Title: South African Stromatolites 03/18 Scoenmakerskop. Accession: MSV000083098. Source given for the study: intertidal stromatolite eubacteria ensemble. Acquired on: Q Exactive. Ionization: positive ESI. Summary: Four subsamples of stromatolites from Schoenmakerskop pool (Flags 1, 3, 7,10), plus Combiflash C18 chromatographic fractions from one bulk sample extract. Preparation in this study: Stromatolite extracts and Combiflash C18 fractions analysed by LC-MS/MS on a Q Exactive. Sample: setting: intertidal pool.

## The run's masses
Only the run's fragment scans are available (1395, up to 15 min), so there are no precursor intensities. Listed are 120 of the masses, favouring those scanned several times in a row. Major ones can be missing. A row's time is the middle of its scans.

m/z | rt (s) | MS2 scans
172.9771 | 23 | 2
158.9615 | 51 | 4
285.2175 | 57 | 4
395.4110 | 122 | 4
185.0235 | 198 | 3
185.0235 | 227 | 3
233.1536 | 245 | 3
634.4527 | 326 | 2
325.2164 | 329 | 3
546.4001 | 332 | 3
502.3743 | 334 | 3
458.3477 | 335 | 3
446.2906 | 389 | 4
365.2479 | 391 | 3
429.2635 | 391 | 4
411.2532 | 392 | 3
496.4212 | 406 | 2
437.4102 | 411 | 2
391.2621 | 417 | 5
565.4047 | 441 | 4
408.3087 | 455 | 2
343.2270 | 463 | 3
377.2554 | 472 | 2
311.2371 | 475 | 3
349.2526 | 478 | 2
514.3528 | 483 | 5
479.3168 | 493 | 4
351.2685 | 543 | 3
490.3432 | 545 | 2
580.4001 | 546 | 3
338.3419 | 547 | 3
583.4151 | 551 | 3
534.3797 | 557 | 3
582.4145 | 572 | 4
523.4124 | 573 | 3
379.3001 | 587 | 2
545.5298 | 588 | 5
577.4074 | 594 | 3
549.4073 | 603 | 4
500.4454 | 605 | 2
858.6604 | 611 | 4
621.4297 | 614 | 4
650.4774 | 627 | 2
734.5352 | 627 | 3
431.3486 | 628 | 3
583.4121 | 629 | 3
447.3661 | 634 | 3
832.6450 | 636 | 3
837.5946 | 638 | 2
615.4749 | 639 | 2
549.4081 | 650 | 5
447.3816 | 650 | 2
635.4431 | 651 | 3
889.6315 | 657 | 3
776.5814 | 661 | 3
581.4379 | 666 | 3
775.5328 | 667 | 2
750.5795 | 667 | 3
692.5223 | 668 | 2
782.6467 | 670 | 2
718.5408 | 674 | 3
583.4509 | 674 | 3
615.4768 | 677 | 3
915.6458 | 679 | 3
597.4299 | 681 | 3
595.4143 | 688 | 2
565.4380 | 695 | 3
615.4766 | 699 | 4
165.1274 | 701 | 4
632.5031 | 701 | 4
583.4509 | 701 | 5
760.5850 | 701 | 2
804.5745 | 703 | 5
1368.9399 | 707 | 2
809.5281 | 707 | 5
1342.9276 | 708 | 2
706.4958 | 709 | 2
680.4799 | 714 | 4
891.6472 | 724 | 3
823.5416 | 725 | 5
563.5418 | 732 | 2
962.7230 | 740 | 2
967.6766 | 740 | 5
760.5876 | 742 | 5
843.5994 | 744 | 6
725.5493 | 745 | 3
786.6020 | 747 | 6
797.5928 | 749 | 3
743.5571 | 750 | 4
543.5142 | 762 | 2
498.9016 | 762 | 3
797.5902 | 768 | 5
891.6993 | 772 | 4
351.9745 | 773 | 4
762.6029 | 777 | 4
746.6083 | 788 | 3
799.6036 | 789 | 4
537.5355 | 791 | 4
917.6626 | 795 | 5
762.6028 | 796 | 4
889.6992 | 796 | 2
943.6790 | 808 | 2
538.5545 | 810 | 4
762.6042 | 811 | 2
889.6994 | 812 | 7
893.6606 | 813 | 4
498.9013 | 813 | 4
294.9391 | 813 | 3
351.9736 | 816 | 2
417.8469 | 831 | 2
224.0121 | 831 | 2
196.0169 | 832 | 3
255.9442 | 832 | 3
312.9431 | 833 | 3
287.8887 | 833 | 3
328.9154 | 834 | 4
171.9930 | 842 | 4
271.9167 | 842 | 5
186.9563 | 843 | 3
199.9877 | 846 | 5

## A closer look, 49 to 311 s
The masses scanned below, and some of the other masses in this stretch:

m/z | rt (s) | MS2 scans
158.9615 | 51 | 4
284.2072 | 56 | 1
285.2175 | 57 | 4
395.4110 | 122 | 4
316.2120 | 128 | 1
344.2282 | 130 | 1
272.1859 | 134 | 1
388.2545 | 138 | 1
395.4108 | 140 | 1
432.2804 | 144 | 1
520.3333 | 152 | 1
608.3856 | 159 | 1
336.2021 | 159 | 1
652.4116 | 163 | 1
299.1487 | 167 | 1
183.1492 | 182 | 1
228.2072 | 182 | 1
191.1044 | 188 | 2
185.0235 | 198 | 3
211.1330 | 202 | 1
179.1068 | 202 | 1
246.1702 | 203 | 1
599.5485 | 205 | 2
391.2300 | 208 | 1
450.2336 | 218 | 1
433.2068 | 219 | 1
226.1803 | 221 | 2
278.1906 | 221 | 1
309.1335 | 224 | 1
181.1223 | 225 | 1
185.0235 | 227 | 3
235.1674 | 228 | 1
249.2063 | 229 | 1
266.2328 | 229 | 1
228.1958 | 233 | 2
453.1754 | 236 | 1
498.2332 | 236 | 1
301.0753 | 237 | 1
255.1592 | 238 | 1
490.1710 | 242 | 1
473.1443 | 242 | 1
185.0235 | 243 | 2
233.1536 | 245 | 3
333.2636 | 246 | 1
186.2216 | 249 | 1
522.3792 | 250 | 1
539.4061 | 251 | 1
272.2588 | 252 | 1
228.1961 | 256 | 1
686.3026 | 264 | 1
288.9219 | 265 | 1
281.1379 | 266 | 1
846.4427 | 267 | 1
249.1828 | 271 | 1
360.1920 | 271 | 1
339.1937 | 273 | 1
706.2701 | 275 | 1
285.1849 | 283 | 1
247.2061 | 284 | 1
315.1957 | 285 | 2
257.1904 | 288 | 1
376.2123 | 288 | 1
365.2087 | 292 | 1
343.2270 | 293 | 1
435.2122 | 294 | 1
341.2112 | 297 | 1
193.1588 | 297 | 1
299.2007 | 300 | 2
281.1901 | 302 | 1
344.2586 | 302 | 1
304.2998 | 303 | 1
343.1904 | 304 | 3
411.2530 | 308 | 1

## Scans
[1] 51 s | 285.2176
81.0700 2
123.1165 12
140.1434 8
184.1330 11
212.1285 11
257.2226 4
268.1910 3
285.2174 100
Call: Tentative composition C15H29N2O3+. (p = 0.81).
Peak formulas, by exact mass:
- 285.2174 = C15H29N2O3+ (precursor)
- 268.1910 = C15H26NO3+
- 257.2226 = C14H29N2O2+
- 212.1285 = C11H18NO3+
- 184.1330 = C10H18NO2+
- 140.1434 = C9H18N+
- 123.1165 = C9H15+
- 81.0700 = C6H9+

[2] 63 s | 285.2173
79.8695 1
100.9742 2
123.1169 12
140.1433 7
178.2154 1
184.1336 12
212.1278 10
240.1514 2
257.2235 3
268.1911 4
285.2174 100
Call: Tentative composition C15H29N2O3+. (p = 0.81).
Peak formulas, by exact mass:
- 285.2174 = C15H29N2O3+ (precursor)
- 268.1911 = C15H26NO3+
- 257.2235 = C14H29N2O2+
- 212.1278 = C11H18NO3+
- 184.1336 = C10H18NO2+
- 140.1433 = C9H18N+
- 123.1169 = C9H15+

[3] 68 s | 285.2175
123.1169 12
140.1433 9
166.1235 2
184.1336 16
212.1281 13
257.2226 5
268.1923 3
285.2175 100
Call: Tentative composition C15H29N2O3+. (p = 0.81).
Peak formulas, by exact mass:
- 285.2175 = C15H29N2O3+ (precursor)
- 257.2226 = C14H29N2O2+
- 212.1281 = C11H18NO3+
- 184.1336 = C10H18NO2+
- 166.1235 = C10H16NO+
- 140.1433 = C9H18N+
- 123.1169 = C9H15+

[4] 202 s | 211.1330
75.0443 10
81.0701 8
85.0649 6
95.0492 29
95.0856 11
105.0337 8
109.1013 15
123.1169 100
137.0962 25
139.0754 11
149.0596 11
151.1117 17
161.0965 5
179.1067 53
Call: The ion is C12H19O3+. (p = 1.00).
Peak formulas, by exact mass:
- 179.1067 = C11H15O2+
- 161.0965 = C11H13O+
- 151.1117 = C10H15O+
- 149.0596 = C9H9O2+
- 139.0754 = C8H11O2+
- 137.0962 = C9H13O+
- 123.1169 = C9H15+
- 109.1013 = C8H13+
- 105.0337 = C7H5O+
- 95.0856 = C7H11+
- 95.0492 = C6H7O+
- 85.0649 = C5H9O+
- 81.0701 = C6H9+
- 75.0443 = C3H7O2+

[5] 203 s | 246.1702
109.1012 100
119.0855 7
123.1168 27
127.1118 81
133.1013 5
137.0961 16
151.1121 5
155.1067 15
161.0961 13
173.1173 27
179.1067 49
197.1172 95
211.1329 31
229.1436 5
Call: The ion is C12H24NO4+. (p = 1.00). Likely class: Keto acids and derivatives.
Peak formulas, by exact mass:
- 229.1436 = C12H21O4+
- 211.1329 = C12H19O3+
- 197.1172 = C11H17O3+
- 179.1067 = C11H15O2+
- 173.1173 = C9H17O3+
- 161.0961 = C11H13O+
- 155.1067 = C9H15O2+
- 151.1121 = C10H15O+
- 137.0961 = C9H13O+
- 127.1118 = C8H15O+
- 123.1168 = C9H15+
- 119.0855 = C9H11+
- 109.1012 = C8H13+

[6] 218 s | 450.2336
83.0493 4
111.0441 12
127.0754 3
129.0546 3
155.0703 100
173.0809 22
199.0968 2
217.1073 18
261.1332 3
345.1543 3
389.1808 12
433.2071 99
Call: Likely 1,4,7,14,17,20-hexaoxacyclohexacosane-8,13,21,26-tetrone, O=C1CCCCC(=O)OCCOCCOC(=O)CCCCC(=O)OCCOCCO1 (C20H32O10, [M+NH4]+). (p = 0.73). Likely class: Carboxylic acids and derivatives.
Peak formulas, by exact mass:
- 433.2071 = C20H33O10+
- 389.1808 = C18H29O9+
- 217.1073 = C10H17O5+
- 173.0809 = C8H13O4+
- 155.0703 = C8H11O3+
- 111.0441 = C6H7O2+
- 83.0493 = C5H7O+
Chance of each structure for C20H32O10 [M+NH4]+:
- 1,4,7,14,17,20-hexaoxacyclohexacosane-8,13,21,26-tetrone, O=C1CCCCC(=O)OCCOCCOC(=O)CCCCC(=O)OCCOCCO1: 73%
- something else: 27%

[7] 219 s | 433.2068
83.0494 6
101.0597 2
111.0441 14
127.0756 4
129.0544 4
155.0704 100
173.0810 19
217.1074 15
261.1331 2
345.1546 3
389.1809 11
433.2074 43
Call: Elutes with scan 6, and the two masses fit one molecule, C20H32O10, as [M+NH4]+ there and [M+H]+ here. So this ion is probably C20H33O10+.
Peak formulas, by exact mass:
- 433.2074 = C20H33O10+ (precursor)
- 389.1809 = C18H29O9+
- 217.1074 = C10H17O5+
- 173.0810 = C8H13O4+
- 155.0704 = C8H11O3+
- 129.0544 = C6H9O3+
- 127.0756 = C7H11O2+
- 111.0441 = C6H7O2+
- 83.0494 = C5H7O+

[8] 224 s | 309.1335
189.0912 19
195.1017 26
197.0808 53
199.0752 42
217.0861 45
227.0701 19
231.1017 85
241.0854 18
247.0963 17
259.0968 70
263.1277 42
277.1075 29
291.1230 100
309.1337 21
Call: C16H21O6+; most likely C16H20O6 as [M+H]+. No structure assigned. (p = 0.96). Likely class: Prenol lipids.
Peak formulas, by exact mass:
- 309.1337 = C16H21O6+ (precursor)
- 291.1230 = C16H19O5+
- 277.1075 = C15H17O5+
- 263.1277 = C15H19O4+
- 259.0968 = C15H15O4+
- 247.0963 = C14H15O4+
- 241.0854 = C15H13O3+
- 231.1017 = C14H15O3+
- 227.0701 = C14H11O3+
- 217.0861 = C13H13O3+
- 199.0752 = C13H11O2+
- 197.0808 = C10H13O4+
- 195.1017 = C11H15O3+
- 189.0912 = C12H13O2+

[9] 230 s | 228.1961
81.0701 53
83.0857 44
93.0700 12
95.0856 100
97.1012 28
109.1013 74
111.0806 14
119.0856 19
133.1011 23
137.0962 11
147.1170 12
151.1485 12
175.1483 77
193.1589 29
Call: The ion is C13H26NO2+. (p = 1.00). Likely class: Fatty Acyls.
Peak formulas, by exact mass:
- 193.1589 = C13H21O+
- 175.1483 = C13H19+
- 151.1485 = C11H19+
- 147.1170 = C11H15+
- 119.0856 = C9H11+
- 111.0806 = C7H11O+
- 109.1013 = C8H13+
- 97.1012 = C7H13+
- 95.0856 = C7H11+
- 93.0700 = C7H9+
- 83.0857 = C6H11+
- 81.0701 = C6H9+

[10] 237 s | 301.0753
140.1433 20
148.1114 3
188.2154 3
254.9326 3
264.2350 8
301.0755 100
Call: Tentative composition C14H13N4O2S+.

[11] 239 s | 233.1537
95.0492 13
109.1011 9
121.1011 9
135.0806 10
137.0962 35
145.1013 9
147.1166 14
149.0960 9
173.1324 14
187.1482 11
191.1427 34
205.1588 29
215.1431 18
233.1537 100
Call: The ion is C15H21O2+. (p = 1.00).
Peak formulas, by exact mass:
- 233.1537 = C15H21O2+ (precursor)
- 215.1431 = C15H19O+
- 205.1588 = C14H21O+
- 191.1427 = C13H19O+
- 187.1482 = C14H19+
- 173.1324 = C13H17+
- 149.0960 = C10H13O+
- 147.1166 = C11H15+
- 145.1013 = C11H13+
- 137.0962 = C9H13O+
- 135.0806 = C9H11O+
- 109.1011 = C8H13+
- 95.0492 = C6H7O+

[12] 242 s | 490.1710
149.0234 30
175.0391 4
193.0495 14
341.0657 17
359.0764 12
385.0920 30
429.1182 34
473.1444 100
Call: C24H28NO10+; most likely C24H24O10 as [M+NH4]+. No structure assigned. (p = 0.98). Likely class: Carboxylic acids and derivatives.
Peak formulas, by exact mass:
- 473.1444 = C24H25O10+
- 429.1182 = C22H21O9+
- 385.0920 = C20H17O8+
- 359.0764 = C18H15O8+
- 341.0657 = C18H13O7+
- 193.0495 = C10H9O4+
- 175.0391 = C10H7O3+
- 149.0234 = C8H5O3+
Chance of each structure for C24H24O10 [M+NH4]+:
- O=C1OCCOCCOC(=O)c2ccc(cc2)C(=O)OCCOCCOC(=O)c2ccc1cc2: 22%
- O=C1OCCOCCOC(=O)c2cccc(c2)C(=O)OCCOCCOC(=O)c2cccc1c2: 13%
- O=C1OCCOCCOC(=O)c2ccccc2C(=O)OCCOCCOC(=O)c2ccccc21: 5%
- something else: 60%

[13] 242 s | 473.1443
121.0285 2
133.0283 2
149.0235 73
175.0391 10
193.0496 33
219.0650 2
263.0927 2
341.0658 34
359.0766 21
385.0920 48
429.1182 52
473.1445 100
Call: Elutes with scan 12, and the two masses fit one molecule, C24H24O10, as [M+NH4]+ there and [M+H]+ here. So this ion is probably C24H25O10+.
Peak formulas, by exact mass:
- 473.1445 = C24H25O10+ (precursor)
- 429.1182 = C22H21O9+
- 385.0920 = C20H17O8+
- 359.0766 = C18H15O8+
- 341.0658 = C18H13O7+
- 193.0496 = C10H9O4+
- 175.0391 = C10H7O3+
- 149.0235 = C8H5O3+

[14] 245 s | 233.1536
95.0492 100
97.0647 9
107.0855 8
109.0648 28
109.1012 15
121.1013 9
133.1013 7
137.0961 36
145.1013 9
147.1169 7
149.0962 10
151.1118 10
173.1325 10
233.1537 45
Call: The ion is C15H21O2+. (p = 1.00).
Peak formulas, by exact mass:
- 233.1537 = C15H21O2+ (precursor)
- 173.1325 = C13H17+
- 151.1118 = C10H15O+
- 149.0962 = C10H13O+
- 147.1169 = C11H15+
- 145.1013 = C11H13+
- 137.0961 = C9H13O+
- 109.1012 = C8H13+
- 109.0648 = C7H9O+
- 107.0855 = C8H11+
- 97.0647 = C6H9O+
- 95.0492 = C6H7O+

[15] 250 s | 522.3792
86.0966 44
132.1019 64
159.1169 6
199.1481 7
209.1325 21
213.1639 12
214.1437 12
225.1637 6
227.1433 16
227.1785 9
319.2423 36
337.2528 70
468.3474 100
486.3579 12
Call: [M+H]+ of C30H51NO6: Leucocholic acid, CC(C)CC(NC(=O)CCC(C)C1CCC2C3C(O)CC4CC(O)CCC4(C)C3CC(O)C12C)C(=O)O, or an isomer much like it. (p = 0.95). Likely class: Steroids and steroid derivatives.
Peak formulas, by exact mass:
- 486.3579 = C30H48NO4+
- 468.3474 = C30H46NO3+
- 227.1433 = C16H19O+
- 225.1637 = C17H21+
- 214.1437 = C11H20NO3+
- 213.1639 = C16H21+
- 209.1325 = C16H17+
- 199.1481 = C15H19+
- 159.1169 = C12H15+
- 132.1019 = C6H14NO2+
- 86.0966 = C5H12N+
Chance of each structure for C30H51NO6 [M+H]+:
- Leucocholic acid, CC(C)CC(NC(=O)CCC(C)C1CCC2C3C(O)CC4CC(O)CCC4(C)C3CC(O)C12C)C(=O)O: 8%
- Ile-CA, CCC(C)C(NC(=O)CCC(C)C1CCC2C3C(O)CC4CC(O)CCC4(C)C3CC(O)C12C)C(=O)O: 6%
- CC(CCC(=O)NCCCCCC(=O)O)C1CCC2C3C(O)CC4CC(O)CCC4(C)C3CC(O)C12C: 6%
- CCC(C)C(NC(=O)CCC(C)C1CCC2C3CC(O)C4CC(O)CCC4(C)C3CC(O)C12C)C(=O)O: 3%
- COC(=O)C(NC(=O)CCC(C)C1CCC2C3C(O)CC4CC(O)CCC4(C)C3CC(O)C12C)C(C)C: 3%
- something else: 74%

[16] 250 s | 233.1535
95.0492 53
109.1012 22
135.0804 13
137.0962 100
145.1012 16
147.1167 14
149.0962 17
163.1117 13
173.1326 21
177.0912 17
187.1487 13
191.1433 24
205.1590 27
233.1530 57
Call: The ion is C15H21O2+. (p = 1.00).
Peak formulas, by exact mass:
- 233.1530 = C15H21O2+ (precursor)
- 205.1590 = C14H21O+
- 191.1433 = C13H19O+
- 187.1487 = C14H19+
- 177.0912 = C11H13O2+
- 173.1326 = C13H17+
- 163.1117 = C11H15O+
- 149.0962 = C10H13O+
- 147.1167 = C11H15+
- 145.1012 = C11H13+
- 137.0962 = C9H13O+
- 135.0804 = C9H11O+
- 109.1012 = C8H13+
- 95.0492 = C6H7O+

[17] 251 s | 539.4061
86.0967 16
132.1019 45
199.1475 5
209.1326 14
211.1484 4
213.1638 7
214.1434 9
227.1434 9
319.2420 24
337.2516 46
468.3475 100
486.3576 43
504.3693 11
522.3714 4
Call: Elutes with scan 15, and the two masses fit one molecule, C30H51NO6, as [M+H]+ there and [M+NH4]+ here. Likely Leucocholic acid, CC(C)CC(NC(=O)CCC(C)C1CCC2C3C(O)CC4CC(O)CCC4(C)C3CC(O)C12C)C(=O)O or a close isomer (C30H51NO6, [M+NH4]+). (p = 0.82).
Peak formulas, by exact mass:
- 504.3693 = C30H50NO5+
- 486.3576 = C30H48NO4+
- 468.3475 = C30H46NO3+
- 227.1434 = C16H19O+
- 214.1434 = C11H20NO3+
- 213.1638 = C16H21+
- 211.1484 = C16H19+
- 209.1326 = C16H17+
- 199.1475 = C15H19+
- 132.1019 = C6H14NO2+
- 86.0967 = C5H12N+

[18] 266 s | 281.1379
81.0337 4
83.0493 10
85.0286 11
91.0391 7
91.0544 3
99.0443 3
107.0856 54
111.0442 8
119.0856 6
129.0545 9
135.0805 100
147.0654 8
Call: The ion is C15H21O5+. (p = 0.99).
Peak formulas, by exact mass:
- 147.0654 = C6H11O4+
- 135.0805 = C9H11O+
- 129.0545 = C6H9O3+
- 119.0856 = C9H11+
- 111.0442 = C6H7O2+
- 107.0856 = C8H11+
- 91.0391 = C3H7O3+
- 85.0286 = C4H5O2+
- 83.0493 = C5H7O+
- 81.0337 = C5H5O+
Chance of each structure for C15H22O6 [M+H-H2O]+:
- Cc1ccc(C2OC(CO)C(O)C(C(O)CO)O2)cc1C: 9%
- Cc1ccc(C2OCC(O)C(C(O)C(O)CO)O2)c(C)c1: 5%
- something else: 86%

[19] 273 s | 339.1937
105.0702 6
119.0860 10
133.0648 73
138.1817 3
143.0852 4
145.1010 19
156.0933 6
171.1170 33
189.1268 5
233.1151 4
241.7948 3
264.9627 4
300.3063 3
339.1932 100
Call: The ion is C20H28NaO3+. Another ion of the same compound would help confirm this. (p = 0.94).
Peak formulas, by exact mass:
- 339.1932 = C20H28NaO3+ (precursor)
- 233.1151 = C12H18NaO3+
- 189.1268 = C13H17O+
- 171.1170 = C13H15+
- 145.1010 = C11H13+
- 143.0852 = C11H11+
- 133.0648 = C9H9O+
- 119.0860 = C9H11+
- 105.0702 = C8H9+

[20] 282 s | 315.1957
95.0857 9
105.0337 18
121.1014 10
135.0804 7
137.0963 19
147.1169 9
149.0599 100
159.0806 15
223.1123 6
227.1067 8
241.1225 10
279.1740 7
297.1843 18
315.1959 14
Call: The ion is C20H27O3+. (p = 1.00).
Peak formulas, by exact mass:
- 315.1959 = C20H27O3+ (precursor)
- 297.1843 = C20H25O2+
- 279.1740 = C20H23O+
- 241.1225 = C16H17O2+
- 227.1067 = C15H15O2+
- 159.0806 = C11H11O+
- 149.0599 = C9H9O2+
- 147.1169 = C11H15+
- 137.0963 = C9H13O+
- 135.0804 = C9H11O+
- 105.0337 = C7H5O+
- 95.0857 = C7H11+

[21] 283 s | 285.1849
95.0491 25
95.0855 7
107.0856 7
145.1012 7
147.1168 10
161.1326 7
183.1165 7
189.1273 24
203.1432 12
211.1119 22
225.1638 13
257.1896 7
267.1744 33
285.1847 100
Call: The ion is C19H25O2+. (p = 0.99).
Peak formulas, by exact mass:
- 285.1847 = C19H25O2+ (precursor)
- 267.1744 = C19H23O+
- 257.1896 = C18H25O+
- 225.1638 = C17H21+
- 211.1119 = C15H15O+
- 203.1432 = C14H19O+
- 189.1273 = C13H17O+
- 183.1165 = C14H15+
- 161.1326 = C12H17+
- 147.1168 = C11H15+
- 145.1012 = C11H13+
- 107.0856 = C8H11+
- 95.0855 = C7H11+
- 95.0491 = C6H7O+

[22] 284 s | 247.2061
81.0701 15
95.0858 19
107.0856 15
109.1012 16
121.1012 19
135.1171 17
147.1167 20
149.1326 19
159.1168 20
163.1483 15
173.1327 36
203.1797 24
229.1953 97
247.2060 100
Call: The ion is C17H27O+. (p = 1.00).
Peak formulas, by exact mass:
- 247.2060 = C17H27O+ (precursor)
- 229.1953 = C17H25+
- 203.1797 = C15H23+
- 173.1327 = C13H17+
- 163.1483 = C12H19+
- 159.1168 = C12H15+
- 149.1326 = C11H17+
- 147.1167 = C11H15+
- 135.1171 = C10H15+
- 109.1012 = C8H13+
- 107.0856 = C8H11+
- 95.0858 = C7H11+
- 81.0701 = C6H9+

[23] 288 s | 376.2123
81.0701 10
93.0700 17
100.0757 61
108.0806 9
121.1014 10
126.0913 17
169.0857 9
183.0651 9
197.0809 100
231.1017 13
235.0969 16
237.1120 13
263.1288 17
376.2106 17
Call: Tentative composition C21H30NO5+. (p = 0.88).
Peak formulas, by exact mass:
- 376.2106 = C21H30NO5+ (precursor)
- 263.1288 = C15H19O4+
- 237.1120 = C13H17O4+
- 235.0969 = C13H15O4+
- 231.1017 = C14H15O3+
- 197.0809 = C10H13O4+
- 183.0651 = C9H11O4+
- 169.0857 = C9H13O3+
- 126.0913 = C7H12NO+
- 108.0806 = C7H10N+
- 100.0757 = C5H10NO+
- 93.0700 = C7H9+
- 81.0701 = C6H9+

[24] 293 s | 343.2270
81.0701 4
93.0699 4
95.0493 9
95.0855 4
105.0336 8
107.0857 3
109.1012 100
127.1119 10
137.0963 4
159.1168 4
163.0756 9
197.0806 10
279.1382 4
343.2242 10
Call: The ion is C22H31O3+. (p = 1.00).
Peak formulas, by exact mass:
- 343.2242 = C22H31O3+ (precursor)
- 163.0756 = C10H11O2+
- 127.1119 = C8H15O+
- 109.1012 = C8H13+
- 105.0336 = C7H5O+
- 95.0493 = C6H7O+

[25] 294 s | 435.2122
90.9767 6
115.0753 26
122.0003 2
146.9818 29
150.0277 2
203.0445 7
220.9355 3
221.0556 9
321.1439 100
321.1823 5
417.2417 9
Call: C18H37NaO8P+; most likely C18H37O8P as [M+Na]+. No structure assigned. (p = 0.97). Likely class: Organic phosphoric acids and derivatives.
Peak formulas, by exact mass:
- 321.1823 = C15H30O5P+
- 321.1439 = C12H27NaO6P+
- 221.0556 = C6H15NaO5P+
- 203.0445 = C6H13NaO4P+
- 146.9818 = C2H5NaO4P+
- 115.0753 = C6H11O2+
Chance of each structure for C18H37O8P [M+Na]+:
- bis(2-butoxyethyl) 2-(4-oxobutoxy)ethyl phosphate, CCCCOCCOP(=O)(OCCOCCCC)OCCOCCCC=O: 11%
- CCCCOCCOP(=O)(OCCOCCCC)OCCOC(=O)CCC (in silico): 8%
- CCCCOCCOP(=O)(OCCOCCCC)OCCOC(=O)C(C)C (in silico): 3%
- something else: 78%

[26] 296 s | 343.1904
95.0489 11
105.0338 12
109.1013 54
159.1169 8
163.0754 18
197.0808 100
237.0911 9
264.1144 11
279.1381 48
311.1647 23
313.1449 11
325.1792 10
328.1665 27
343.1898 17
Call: The ion is C21H27O4+. (p = 0.99).
Peak formulas, by exact mass:
- 343.1898 = C21H27O4+ (precursor)
- 328.1665 = C20H24O4+•
- 325.1792 = C21H25O3+
- 313.1449 = C19H21O4+
- 311.1647 = C20H23O3+
- 279.1381 = C19H19O2+
- 264.1144 = C18H16O2+•
- 197.0808 = C10H13O4+
- 163.0754 = C10H11O2+
- 159.1169 = C12H15+
- 109.1013 = C8H13+
- 105.0338 = C7H5O+
- 95.0489 = C6H7O+

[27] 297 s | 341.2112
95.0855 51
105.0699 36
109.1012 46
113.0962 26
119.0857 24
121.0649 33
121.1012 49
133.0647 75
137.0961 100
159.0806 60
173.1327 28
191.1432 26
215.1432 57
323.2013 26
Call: The ion is C22H29O3+. (p = 1.00).
Peak formulas, by exact mass:
- 323.2013 = C22H27O2+
- 215.1432 = C15H19O+
- 191.1432 = C13H19O+
- 173.1327 = C13H17+
- 159.0806 = C11H11O+
- 137.0961 = C9H13O+
- 133.0647 = C9H9O+
- 121.0649 = C8H9O+
- 119.0857 = C9H11+
- 113.0962 = C7H13O+
- 109.1012 = C8H13+
- 105.0699 = C8H9+
- 95.0855 = C7H11+

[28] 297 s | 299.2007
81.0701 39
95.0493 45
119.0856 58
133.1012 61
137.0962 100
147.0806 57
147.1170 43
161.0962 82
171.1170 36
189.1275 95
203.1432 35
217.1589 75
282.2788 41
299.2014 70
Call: The ion is C20H27O2+. (p = 1.00).
Peak formulas, by exact mass:
- 299.2014 = C20H27O2+ (precursor)
- 217.1589 = C15H21O+
- 203.1432 = C14H19O+
- 189.1275 = C13H17O+
- 171.1170 = C13H15+
- 161.0962 = C11H13O+
- 147.1170 = C11H15+
- 147.0806 = C10H11O+
- 137.0962 = C9H13O+
- 119.0856 = C9H11+
- 95.0493 = C6H7O+
- 81.0701 = C6H9+

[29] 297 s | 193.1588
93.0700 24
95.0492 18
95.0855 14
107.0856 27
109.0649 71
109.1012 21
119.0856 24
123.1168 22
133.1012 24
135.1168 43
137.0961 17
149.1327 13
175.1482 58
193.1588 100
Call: The ion is C13H21O+. (p = 1.00).
Peak formulas, by exact mass:
- 193.1588 = C13H21O+ (precursor)
- 175.1482 = C13H19+
- 149.1327 = C11H17+
- 137.0961 = C9H13O+
- 135.1168 = C10H15+
- 123.1168 = C9H15+
- 119.0856 = C9H11+
- 109.1012 = C8H13+
- 109.0649 = C7H9O+
- 107.0856 = C8H11+
- 95.0855 = C7H11+
- 95.0492 = C6H7O+
- 93.0700 = C7H9+
Chance of each structure for C13H20O [M+H]+:
- Ionone, CC(=O)C=CC1C(C)=CCCC1(C)C: 39%
- pseudoionone, CC(=O)C=CC=C(C)CCC=C(C)C: 10%
- 7-methyl-4-propan-2-yl-1,3,3a,4,5,7a-hexahydroinden-2-one, CC1=CCC(C(C)C)C2CC(=O)CC12: 4%
- something else: 47%

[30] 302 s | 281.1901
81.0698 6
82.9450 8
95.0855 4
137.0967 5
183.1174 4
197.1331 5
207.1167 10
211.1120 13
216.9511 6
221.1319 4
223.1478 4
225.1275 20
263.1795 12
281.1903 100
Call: The ion is C20H25O+. (p = 0.99).
Peak formulas, by exact mass:
- 281.1903 = C20H25O+ (precursor)
- 263.1795 = C20H23+
- 225.1275 = C16H17O+
- 223.1478 = C17H19+
- 221.1319 = C17H17+
- 211.1120 = C15H15O+
- 207.1167 = C16H15+
- 197.1331 = C15H17+
- 183.1174 = C14H15+
- 137.0967 = C9H13O+
- 95.0855 = C7H11+
- 81.0698 = C6H9+

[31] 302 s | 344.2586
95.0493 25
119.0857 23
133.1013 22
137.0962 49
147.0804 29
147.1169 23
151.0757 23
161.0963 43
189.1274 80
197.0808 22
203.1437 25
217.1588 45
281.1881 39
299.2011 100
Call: Tentative composition C22H34NO2+. (p = 0.87).
Peak formulas, by exact mass:
- 299.2011 = C20H27O2+
- 217.1588 = C15H21O+
- 203.1437 = C14H19O+
- 189.1274 = C13H17O+
- 161.0963 = C11H13O+
- 151.0757 = C9H11O2+
- 147.1169 = C11H15+
- 147.0804 = C10H11O+
- 137.0962 = C9H13O+
- 119.0857 = C9H11+
- 95.0493 = C6H7O+

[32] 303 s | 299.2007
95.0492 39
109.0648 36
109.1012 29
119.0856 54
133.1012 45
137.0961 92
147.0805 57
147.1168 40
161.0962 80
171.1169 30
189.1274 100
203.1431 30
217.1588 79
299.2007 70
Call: The ion is C20H27O2+. (p = 1.00).
Peak formulas, by exact mass:
- 299.2007 = C20H27O2+ (precursor)
- 217.1588 = C15H21O+
- 203.1431 = C14H19O+
- 189.1274 = C13H17O+
- 171.1169 = C13H15+
- 161.0962 = C11H13O+
- 147.1168 = C11H15+
- 147.0805 = C10H11O+
- 137.0961 = C9H13O+
- 119.0856 = C9H11+
- 109.1012 = C8H13+
- 109.0648 = C7H9O+
- 95.0492 = C6H7O+

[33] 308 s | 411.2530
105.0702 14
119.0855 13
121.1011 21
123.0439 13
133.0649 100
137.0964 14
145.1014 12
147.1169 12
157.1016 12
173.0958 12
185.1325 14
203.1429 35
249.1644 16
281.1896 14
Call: The ion is C26H35O4+. (p = 0.95).
Peak formulas, by exact mass:
- 281.1896 = C20H25O+
- 249.1644 = C19H21+
- 203.1429 = C14H19O+
- 185.1325 = C14H17+
- 173.0958 = C12H13O+
- 157.1016 = C12H13+
- 147.1169 = C11H15+
- 145.1014 = C11H13+
- 137.0964 = C9H13O+
- 133.0649 = C9H9O+
- 123.0439 = C7H7O2+
- 119.0855 = C9H11+
- 105.0702 = C8H9+

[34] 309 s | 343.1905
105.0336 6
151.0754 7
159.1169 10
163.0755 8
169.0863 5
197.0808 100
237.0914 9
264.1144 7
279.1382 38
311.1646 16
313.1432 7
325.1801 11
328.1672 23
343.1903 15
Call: The ion is C21H27O4+. (p = 0.99).
Peak formulas, by exact mass:
- 343.1903 = C21H27O4+ (precursor)
- 328.1672 = C20H24O4+•
- 325.1801 = C21H25O3+
- 313.1432 = C19H21O4+
- 311.1646 = C20H23O3+
- 279.1382 = C19H19O2+
- 197.0808 = C10H13O4+
- 169.0863 = C9H13O3+
- 163.0755 = C10H11O2+
- 159.1169 = C12H15+
- 151.0754 = C9H11O2+
- 105.0336 = C7H5O+

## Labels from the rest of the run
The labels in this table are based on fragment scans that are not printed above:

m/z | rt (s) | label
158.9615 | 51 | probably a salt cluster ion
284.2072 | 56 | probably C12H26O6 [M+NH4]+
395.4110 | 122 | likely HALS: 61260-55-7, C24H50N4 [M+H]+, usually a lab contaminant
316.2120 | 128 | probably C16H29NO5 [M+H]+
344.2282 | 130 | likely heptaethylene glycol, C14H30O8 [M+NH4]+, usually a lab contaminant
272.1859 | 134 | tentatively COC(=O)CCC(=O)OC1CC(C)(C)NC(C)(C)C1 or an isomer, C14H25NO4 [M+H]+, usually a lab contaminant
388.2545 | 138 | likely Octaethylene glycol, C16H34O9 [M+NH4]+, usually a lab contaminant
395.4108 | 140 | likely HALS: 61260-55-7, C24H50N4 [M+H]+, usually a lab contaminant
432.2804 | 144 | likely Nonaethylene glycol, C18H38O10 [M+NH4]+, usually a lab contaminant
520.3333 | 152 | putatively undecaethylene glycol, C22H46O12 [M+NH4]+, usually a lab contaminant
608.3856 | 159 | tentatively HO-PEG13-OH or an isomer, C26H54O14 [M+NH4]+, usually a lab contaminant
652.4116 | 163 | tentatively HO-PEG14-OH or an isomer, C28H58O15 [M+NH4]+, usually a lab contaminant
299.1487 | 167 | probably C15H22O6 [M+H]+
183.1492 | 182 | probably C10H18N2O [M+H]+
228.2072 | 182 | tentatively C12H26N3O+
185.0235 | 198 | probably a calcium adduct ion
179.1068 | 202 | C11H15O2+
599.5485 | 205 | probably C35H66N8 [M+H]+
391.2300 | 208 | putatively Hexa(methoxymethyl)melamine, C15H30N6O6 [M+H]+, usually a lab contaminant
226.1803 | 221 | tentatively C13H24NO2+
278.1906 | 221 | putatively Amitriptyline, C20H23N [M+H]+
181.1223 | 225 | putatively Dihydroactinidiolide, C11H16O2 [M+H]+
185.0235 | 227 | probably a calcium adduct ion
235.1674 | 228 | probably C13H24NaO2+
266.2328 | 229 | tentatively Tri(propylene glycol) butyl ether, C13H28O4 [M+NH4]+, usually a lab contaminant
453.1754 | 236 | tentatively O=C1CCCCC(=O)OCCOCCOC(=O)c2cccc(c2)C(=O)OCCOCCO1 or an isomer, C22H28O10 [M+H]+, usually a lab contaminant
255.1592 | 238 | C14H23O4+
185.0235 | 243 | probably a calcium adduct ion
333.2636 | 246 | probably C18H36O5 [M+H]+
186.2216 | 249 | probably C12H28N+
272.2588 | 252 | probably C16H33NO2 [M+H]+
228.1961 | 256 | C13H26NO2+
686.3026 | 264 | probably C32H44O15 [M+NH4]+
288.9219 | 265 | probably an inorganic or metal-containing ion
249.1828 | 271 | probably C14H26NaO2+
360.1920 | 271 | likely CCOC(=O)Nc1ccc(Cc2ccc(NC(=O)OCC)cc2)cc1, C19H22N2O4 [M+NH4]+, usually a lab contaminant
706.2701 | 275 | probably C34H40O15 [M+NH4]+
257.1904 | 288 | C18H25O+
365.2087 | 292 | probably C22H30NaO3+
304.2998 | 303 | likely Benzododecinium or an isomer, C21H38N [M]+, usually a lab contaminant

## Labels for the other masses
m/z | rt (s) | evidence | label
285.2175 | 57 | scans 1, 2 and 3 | tentatively C15H29N2O3+
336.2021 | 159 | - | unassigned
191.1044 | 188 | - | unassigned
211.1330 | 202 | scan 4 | C12H19O3+
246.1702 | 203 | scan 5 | C12H24NO4+
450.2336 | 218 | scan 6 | likely 1,4,7,14,17,20-hexaoxacyclohexacosane-8,13,21,26-tetrone, C20H32O10 [M+NH4]+, usually a lab contaminant
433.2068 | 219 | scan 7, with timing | probably [M+H]+ of the molecule that gives 450.2336 (C20H32O10), usually a lab contaminant
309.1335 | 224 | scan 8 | probably C16H20O6 [M+H]+
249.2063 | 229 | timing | probably [M+H]+ of the molecule that gives 266.2328 (tentatively Tri(propylene glycol) butyl ether), usually a lab contaminant
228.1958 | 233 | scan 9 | C13H26NO2+
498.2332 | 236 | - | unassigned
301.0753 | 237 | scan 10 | tentatively C14H13N4O2S+
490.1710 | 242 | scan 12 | probably C24H24O10 [M+NH4]+
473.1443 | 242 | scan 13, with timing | probably [M+H]+ of the molecule that gives 490.1710 (C24H24O10)
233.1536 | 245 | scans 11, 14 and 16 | C15H21O2+
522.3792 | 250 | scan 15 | Leucocholic acid or an isomer, C30H51NO6 [M+H]+
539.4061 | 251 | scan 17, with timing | probably [M+NH4]+ of the molecule that gives 522.3792 (Leucocholic acid or an isomer)
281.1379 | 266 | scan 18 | C15H21O5+
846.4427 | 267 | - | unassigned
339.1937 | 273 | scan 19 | probably C20H28NaO3+
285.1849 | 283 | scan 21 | C19H25O2+
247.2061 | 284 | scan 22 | C17H27O+
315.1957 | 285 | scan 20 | C20H27O3+
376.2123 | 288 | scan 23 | tentatively C21H30NO5+
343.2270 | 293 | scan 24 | C22H31O3+
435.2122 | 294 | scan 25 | probably C18H37O8P [M+Na]+
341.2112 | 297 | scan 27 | C22H29O3+
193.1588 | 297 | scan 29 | C13H21O+
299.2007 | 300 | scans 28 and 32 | C20H27O2+
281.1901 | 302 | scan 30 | C20H25O+
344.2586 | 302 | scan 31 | tentatively C22H34NO2+
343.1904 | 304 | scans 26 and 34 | C21H27O4+
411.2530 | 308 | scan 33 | C26H35O4+

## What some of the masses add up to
- At 218 s, 2 masses probably come from one molecule, likely 1,4,7,14,17,20-hexaoxacyclohexacosane-8,13,21,26-tetrone (C20H32O10), usually a lab contaminant: 450.2336 [M+NH4]+ and 433.2068 [M+H]+.
- At 229 s, 2 masses probably come from one molecule, tentatively Tri(propylene glycol) butyl ether (C13H28O4), usually a lab contaminant: 266.2328 [M+NH4]+ and 249.2063 [M+H]+.
- At 242 s, 2 masses probably come from one molecule, C24H24O10: 490.1710 [M+NH4]+ and 473.1443 [M+H]+.
- At 250 s, 2 masses probably come from one molecule, Leucocholic acid or an isomer (C30H51NO6): 522.3792 [M+H]+ and 539.4061 [M+NH4]+.